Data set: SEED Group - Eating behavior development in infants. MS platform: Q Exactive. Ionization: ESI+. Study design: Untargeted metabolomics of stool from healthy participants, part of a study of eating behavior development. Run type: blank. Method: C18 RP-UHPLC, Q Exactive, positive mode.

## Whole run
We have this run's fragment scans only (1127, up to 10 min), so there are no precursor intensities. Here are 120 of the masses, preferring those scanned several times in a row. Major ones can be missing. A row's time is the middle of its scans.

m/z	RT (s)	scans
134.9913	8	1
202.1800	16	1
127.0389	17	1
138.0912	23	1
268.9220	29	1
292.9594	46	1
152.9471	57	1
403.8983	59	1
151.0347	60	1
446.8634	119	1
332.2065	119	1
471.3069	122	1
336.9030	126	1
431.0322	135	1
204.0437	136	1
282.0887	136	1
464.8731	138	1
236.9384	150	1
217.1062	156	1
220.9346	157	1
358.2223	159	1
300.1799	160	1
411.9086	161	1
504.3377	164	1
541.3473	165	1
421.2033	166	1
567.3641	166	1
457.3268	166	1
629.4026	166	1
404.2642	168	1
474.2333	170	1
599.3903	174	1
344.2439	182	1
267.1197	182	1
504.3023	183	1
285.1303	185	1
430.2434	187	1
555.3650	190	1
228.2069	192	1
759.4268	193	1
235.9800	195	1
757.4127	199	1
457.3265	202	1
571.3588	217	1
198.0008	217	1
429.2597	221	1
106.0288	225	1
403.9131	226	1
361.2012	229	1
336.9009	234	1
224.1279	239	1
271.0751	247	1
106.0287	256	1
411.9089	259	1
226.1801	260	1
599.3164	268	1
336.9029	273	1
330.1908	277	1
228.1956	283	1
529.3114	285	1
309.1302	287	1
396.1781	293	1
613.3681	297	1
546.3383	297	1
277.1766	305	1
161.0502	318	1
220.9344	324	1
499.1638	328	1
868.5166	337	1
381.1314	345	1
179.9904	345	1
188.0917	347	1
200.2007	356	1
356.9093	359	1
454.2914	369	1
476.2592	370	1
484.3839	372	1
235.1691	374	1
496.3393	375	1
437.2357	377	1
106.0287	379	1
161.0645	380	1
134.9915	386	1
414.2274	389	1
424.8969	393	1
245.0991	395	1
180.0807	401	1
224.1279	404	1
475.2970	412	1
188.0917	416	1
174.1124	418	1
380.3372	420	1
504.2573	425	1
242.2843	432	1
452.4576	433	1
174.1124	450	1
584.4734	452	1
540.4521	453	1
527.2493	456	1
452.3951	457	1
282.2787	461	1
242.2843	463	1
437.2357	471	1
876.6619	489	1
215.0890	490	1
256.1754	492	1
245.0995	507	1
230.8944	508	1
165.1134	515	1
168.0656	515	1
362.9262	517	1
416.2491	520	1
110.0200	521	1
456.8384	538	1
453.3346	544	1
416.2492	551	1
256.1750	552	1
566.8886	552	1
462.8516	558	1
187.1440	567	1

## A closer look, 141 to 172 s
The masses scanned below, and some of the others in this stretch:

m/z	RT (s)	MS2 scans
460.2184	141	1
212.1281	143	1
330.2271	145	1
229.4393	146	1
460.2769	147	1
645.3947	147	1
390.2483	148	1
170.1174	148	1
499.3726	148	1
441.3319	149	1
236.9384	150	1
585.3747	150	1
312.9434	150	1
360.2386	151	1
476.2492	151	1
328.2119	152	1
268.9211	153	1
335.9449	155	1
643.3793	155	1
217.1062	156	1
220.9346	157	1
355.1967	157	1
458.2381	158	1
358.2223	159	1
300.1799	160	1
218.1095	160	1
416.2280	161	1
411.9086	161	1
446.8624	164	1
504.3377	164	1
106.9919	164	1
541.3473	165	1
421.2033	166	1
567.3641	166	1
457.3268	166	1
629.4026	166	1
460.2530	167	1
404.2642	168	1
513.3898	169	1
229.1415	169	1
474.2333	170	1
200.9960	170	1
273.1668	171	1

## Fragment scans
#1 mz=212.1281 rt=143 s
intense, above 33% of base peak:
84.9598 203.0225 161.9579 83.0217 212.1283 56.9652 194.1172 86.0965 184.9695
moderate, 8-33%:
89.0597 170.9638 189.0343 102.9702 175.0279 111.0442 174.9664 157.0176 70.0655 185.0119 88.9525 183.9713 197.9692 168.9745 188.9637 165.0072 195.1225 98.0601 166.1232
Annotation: Losses from the precursor: H2O to 194.1172, CH2O2 to 166.1232. Ion C11H18NO3+, likely [M+H]+ of C11H17NO3; structure open. Much of the strong signal is not assigned to this ion.

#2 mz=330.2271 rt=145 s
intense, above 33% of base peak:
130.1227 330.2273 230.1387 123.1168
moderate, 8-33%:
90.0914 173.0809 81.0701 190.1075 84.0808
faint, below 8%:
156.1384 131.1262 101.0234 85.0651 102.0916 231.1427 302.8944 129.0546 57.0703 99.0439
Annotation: Ion C17H32NO5+, likely [M+H]+ of C17H31NO5; structure open. Confidence 0.98.

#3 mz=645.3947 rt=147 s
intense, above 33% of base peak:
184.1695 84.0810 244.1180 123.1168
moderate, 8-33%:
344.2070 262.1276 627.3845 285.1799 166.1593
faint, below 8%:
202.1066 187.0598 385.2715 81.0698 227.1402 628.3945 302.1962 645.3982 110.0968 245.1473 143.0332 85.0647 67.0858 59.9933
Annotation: Losses from the precursor: H2O to 627.3845. Low-mass fragments fit 166.1593 C11H20N+, 123.1168 C9H15+, 84.0810 C5H10N+, 81.0698 C6H9+. Often a marker: 84.0810 (lysine or pipecolate immonium); isomers are possible. Ranked ion formulas (unconfirmed): C32H57N2O11+, score 0.45.

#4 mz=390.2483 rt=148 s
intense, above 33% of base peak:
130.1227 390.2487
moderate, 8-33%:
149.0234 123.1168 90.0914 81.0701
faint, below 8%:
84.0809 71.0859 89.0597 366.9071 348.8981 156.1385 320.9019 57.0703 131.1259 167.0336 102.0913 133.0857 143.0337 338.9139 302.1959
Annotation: Ion formula probably C19H36NO7+. Confidence 0.55.

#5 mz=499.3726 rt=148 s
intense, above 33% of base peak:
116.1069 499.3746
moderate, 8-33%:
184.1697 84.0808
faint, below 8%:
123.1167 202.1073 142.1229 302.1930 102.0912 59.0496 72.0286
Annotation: Ion formula probably C27H51N2O6+. Confidence 0.78.
Structure candidates for C27H50N2O6 [M+H]+, most likely first: CCCON1C(C(C)C)CC(OC(=O)CC(=O)OC2CC(C(C)C)N(OC)C(C)(C)C2)CC1(C)C, p=0.12; CCCON1C(C)(C)CC(OC(=O)CC(=O)OC2CC(C)(C)N(OCCC)C(C)(C)C2)CC1(C)C, p=0.08; CC1(C)CC(OC(=O)CCCC(=O)OC2CC(C)(C)N(CCO)C(C)(C)C2)CC(C)(C)N1CCO (in silico), p=0.03; not listed, p=0.77

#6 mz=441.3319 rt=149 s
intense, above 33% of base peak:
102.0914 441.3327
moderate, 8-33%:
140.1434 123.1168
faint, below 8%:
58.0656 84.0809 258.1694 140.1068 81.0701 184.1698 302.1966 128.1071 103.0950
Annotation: Ion C24H45N2O5+, likely [M+H]+ of C24H44N2O5; structure open. Confidence 0.90. Likely class: Piperidines.
Structure candidates for C24H44N2O5 [M+H]+, most likely first: CC1(C)CC(OC(=O)CCC(=O)OC2CC(C)(C)N(CCO)C(C)(C)C2)CC(C)(C)N1 (in silico), p=0.16; not listed, p=0.84

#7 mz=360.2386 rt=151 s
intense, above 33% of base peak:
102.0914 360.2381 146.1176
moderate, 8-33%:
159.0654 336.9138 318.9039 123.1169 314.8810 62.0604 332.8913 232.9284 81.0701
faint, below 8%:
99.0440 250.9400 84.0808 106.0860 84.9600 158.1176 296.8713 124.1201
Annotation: Ion C18H34NO6+, likely [M+H]+ of C18H33NO6; structure open. Confidence 0.93.
Structure candidates for C18H33NO6 [M+H]+, most likely first: COC(=O)CCC(=O)OC1CC(C)(C)N(OCC(C)(C)O)C(C)(C)C1, p=0.04; CC(C)(O)CON1C(C)(C)CC(OC(=O)CCCC(=O)O)CC1(C)C, p=0.03; CC1(C)CC(O)CC(C)(C)N1CCOCCOC(=O)CCCC(=O)O (in silico), p=0.03; not listed, p=0.90

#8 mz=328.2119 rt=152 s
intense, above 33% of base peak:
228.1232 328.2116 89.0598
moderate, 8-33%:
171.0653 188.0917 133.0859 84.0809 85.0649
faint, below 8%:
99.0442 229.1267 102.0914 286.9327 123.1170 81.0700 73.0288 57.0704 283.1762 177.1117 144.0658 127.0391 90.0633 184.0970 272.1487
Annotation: Ion formula probably C17H30NO5+. Confidence 0.53.

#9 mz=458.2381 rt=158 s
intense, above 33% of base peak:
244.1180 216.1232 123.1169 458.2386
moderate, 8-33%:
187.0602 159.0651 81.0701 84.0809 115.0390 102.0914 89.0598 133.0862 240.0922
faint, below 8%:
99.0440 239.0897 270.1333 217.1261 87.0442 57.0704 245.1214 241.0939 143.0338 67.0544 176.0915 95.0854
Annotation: Low-mass fragments fit 123.1169 C9H15+, 115.0390 C5H7O3+, 102.0914 C5H12NO+, 84.0809 C5H10N+, 81.0701 C6H9+. Often a marker: 84.0809 (lysine or pipecolate immonium); isomers are possible. Ranked ion formulas (unconfirmed): C22H36NO9+, score 0.77.

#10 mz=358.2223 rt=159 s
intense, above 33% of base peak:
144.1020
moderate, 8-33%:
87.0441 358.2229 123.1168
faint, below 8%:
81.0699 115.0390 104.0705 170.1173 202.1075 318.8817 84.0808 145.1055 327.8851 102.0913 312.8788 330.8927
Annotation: Ion C18H32NO6+, likely [M+H]+ of C18H31NO6; structure open. Confidence 0.71.

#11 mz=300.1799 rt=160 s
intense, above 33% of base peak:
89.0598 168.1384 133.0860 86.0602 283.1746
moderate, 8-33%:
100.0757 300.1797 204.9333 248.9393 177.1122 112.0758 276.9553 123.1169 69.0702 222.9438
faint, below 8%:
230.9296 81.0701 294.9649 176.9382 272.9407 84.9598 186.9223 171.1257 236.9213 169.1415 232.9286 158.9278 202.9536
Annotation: Losses from the precursor: C5H8O4 to 168.1384. Ion formula probably C15H26NO5+. This ion alone may not settle the call. Confidence 0.81.

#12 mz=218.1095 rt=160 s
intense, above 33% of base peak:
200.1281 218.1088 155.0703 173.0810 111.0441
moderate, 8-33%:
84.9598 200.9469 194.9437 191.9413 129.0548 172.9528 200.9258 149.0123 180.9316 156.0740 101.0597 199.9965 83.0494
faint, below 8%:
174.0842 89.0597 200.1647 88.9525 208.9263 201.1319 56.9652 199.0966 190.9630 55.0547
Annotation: Low-mass fragments fit 89.0597 C4H9O2+.

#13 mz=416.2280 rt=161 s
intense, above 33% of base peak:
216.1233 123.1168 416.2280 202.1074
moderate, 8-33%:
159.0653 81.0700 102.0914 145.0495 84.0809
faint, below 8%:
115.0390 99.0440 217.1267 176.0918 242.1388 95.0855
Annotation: Ion C20H34NO8+, likely [M+H]+ of C20H33NO8; structure open. Confidence 0.96.

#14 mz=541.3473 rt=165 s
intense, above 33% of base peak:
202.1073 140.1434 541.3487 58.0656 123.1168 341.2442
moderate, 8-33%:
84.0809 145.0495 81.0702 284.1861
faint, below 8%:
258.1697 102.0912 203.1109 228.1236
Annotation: Ion formula probably C28H49N2O8+. Confidence 0.51.

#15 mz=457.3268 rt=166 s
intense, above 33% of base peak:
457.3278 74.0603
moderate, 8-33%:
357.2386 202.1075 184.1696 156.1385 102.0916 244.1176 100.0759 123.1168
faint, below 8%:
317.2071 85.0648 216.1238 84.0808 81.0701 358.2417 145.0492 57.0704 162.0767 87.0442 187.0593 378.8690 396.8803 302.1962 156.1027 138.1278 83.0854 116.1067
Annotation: Ion C24H45N2O6+, likely [M+H]+ of C24H44N2O6; structure open. Confidence 0.99. Likely class: Piperidines.
Structure candidates for C24H44N2O6 [M+H]+, most likely first: CC1(C)CC(O)CC(C)(C)N1OC(=O)CCCCC(=O)ON1C(C)(C)CC(O)CC1(C)C, p=0.11; CCON1C(C)(C)CC(OC(=O)CCC(=O)OC2CC(C)(C)N(O)C(C)(C)C2)CC1(C)C, p=0.08; CC1(C)CC(OC(=O)CCC(=O)OCCN2C(C)(C)CC(O)CC2(C)C)CC(C)(C)N1O (in silico), p=0.06; CCC(CC(=O)OC1CC(C)(C)N(O)C(C)(C)C1)C(=O)OC1CC(C)(C)N(O)C(C)(C)C1, p=0.06; not listed, p=0.69

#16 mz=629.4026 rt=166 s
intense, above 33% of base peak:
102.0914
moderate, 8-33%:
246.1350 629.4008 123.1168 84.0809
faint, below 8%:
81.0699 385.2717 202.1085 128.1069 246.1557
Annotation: Ion formula probably C32H57N2O10+. Confidence 0.60.
Structure candidates for C32H56N2O10 [M+H]+, most likely first: CC1(C)CC(OC(=O)CCC(=O)OCCOC(=O)CCC(=O)OC2CC(C)(C)N(CCO)C(C)(C)C2)CC(C)(C)N1CCO (in silico), p=0.14; not listed, p=0.86

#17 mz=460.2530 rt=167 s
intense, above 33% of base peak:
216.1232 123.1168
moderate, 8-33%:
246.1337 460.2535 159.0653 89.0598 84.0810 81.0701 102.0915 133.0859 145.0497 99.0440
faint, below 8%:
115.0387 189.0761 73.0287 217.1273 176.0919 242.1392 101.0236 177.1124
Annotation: Ion formula probably C22H38NO9+. Confidence 0.87.

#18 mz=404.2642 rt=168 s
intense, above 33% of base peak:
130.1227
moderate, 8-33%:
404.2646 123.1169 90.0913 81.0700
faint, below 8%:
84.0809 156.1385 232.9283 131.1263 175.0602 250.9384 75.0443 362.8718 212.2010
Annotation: Ion formula probably C20H38NO7+. Confidence 0.61.

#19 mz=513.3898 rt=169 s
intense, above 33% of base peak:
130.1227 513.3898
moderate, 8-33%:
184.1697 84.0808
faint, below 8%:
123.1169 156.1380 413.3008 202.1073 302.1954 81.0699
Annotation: Tentatively CCCON1C(C)(C)CC(OC(=O)CCC(=O)OC2CC(C)(C)N(OCCC)C(C)(C)C2)CC1(C)C or a related isomer (C28H52N2O6, [M+H]+). Confidence 0.51.

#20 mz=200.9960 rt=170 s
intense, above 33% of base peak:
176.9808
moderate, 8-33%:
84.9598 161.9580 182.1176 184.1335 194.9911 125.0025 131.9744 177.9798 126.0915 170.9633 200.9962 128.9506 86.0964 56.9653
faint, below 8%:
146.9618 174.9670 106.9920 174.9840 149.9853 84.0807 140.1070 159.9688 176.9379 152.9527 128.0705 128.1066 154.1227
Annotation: Reads as inorganic or metal-containing ion. This scan alone may not settle the call. Confidence 0.78.

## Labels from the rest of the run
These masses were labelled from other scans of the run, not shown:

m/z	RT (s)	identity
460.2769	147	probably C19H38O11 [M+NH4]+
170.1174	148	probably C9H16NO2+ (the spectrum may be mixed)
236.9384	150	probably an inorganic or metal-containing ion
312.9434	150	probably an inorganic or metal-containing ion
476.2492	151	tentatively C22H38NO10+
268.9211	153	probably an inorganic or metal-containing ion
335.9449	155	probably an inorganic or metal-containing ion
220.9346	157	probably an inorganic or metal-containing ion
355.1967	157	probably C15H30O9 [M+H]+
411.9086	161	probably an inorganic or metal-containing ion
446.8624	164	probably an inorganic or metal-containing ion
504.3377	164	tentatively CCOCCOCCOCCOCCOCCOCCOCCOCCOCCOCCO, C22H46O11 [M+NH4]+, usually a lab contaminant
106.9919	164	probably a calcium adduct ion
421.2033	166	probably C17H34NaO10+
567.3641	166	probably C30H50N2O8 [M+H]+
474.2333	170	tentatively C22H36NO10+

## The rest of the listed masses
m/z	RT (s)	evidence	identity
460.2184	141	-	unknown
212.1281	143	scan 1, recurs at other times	probably C11H17NO3 [M+H]+ (the spectrum may be mixed) (perhaps background, or a peak's tail)
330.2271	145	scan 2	probably C17H31NO5 [M+H]+
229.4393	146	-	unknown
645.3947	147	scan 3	unknown
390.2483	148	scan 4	tentatively C19H36NO7+
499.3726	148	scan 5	tentatively C27H51N2O6+
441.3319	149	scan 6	probably C24H44N2O5 [M+H]+
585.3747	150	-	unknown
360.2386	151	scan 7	probably C18H33NO6 [M+H]+
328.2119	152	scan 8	tentatively C17H30NO5+
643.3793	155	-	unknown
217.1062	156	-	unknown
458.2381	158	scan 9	unknown
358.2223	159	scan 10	probably C18H31NO6 [M+H]+
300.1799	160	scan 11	tentatively C15H26NO5+
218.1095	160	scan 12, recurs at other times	unknown (perhaps background, or a peak's tail)
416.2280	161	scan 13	probably C20H33NO8 [M+H]+
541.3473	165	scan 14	tentatively C28H49N2O8+
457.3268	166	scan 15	probably C24H44N2O6 [M+H]+
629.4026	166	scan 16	tentatively C32H57N2O10+
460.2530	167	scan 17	tentatively C22H38NO9+
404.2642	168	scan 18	tentatively C20H38NO7+
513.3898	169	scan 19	tentatively CCCON1C(C)(C)CC(OC(=O)CCC(=O)OC2CC(C)(C)N(OCCC)C(C)(C)C2)CC1(C)C or an isomer, C28H52N2O6 [M+H]+, usually a lab contaminant
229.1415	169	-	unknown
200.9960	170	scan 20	probably an inorganic or metal-containing ion
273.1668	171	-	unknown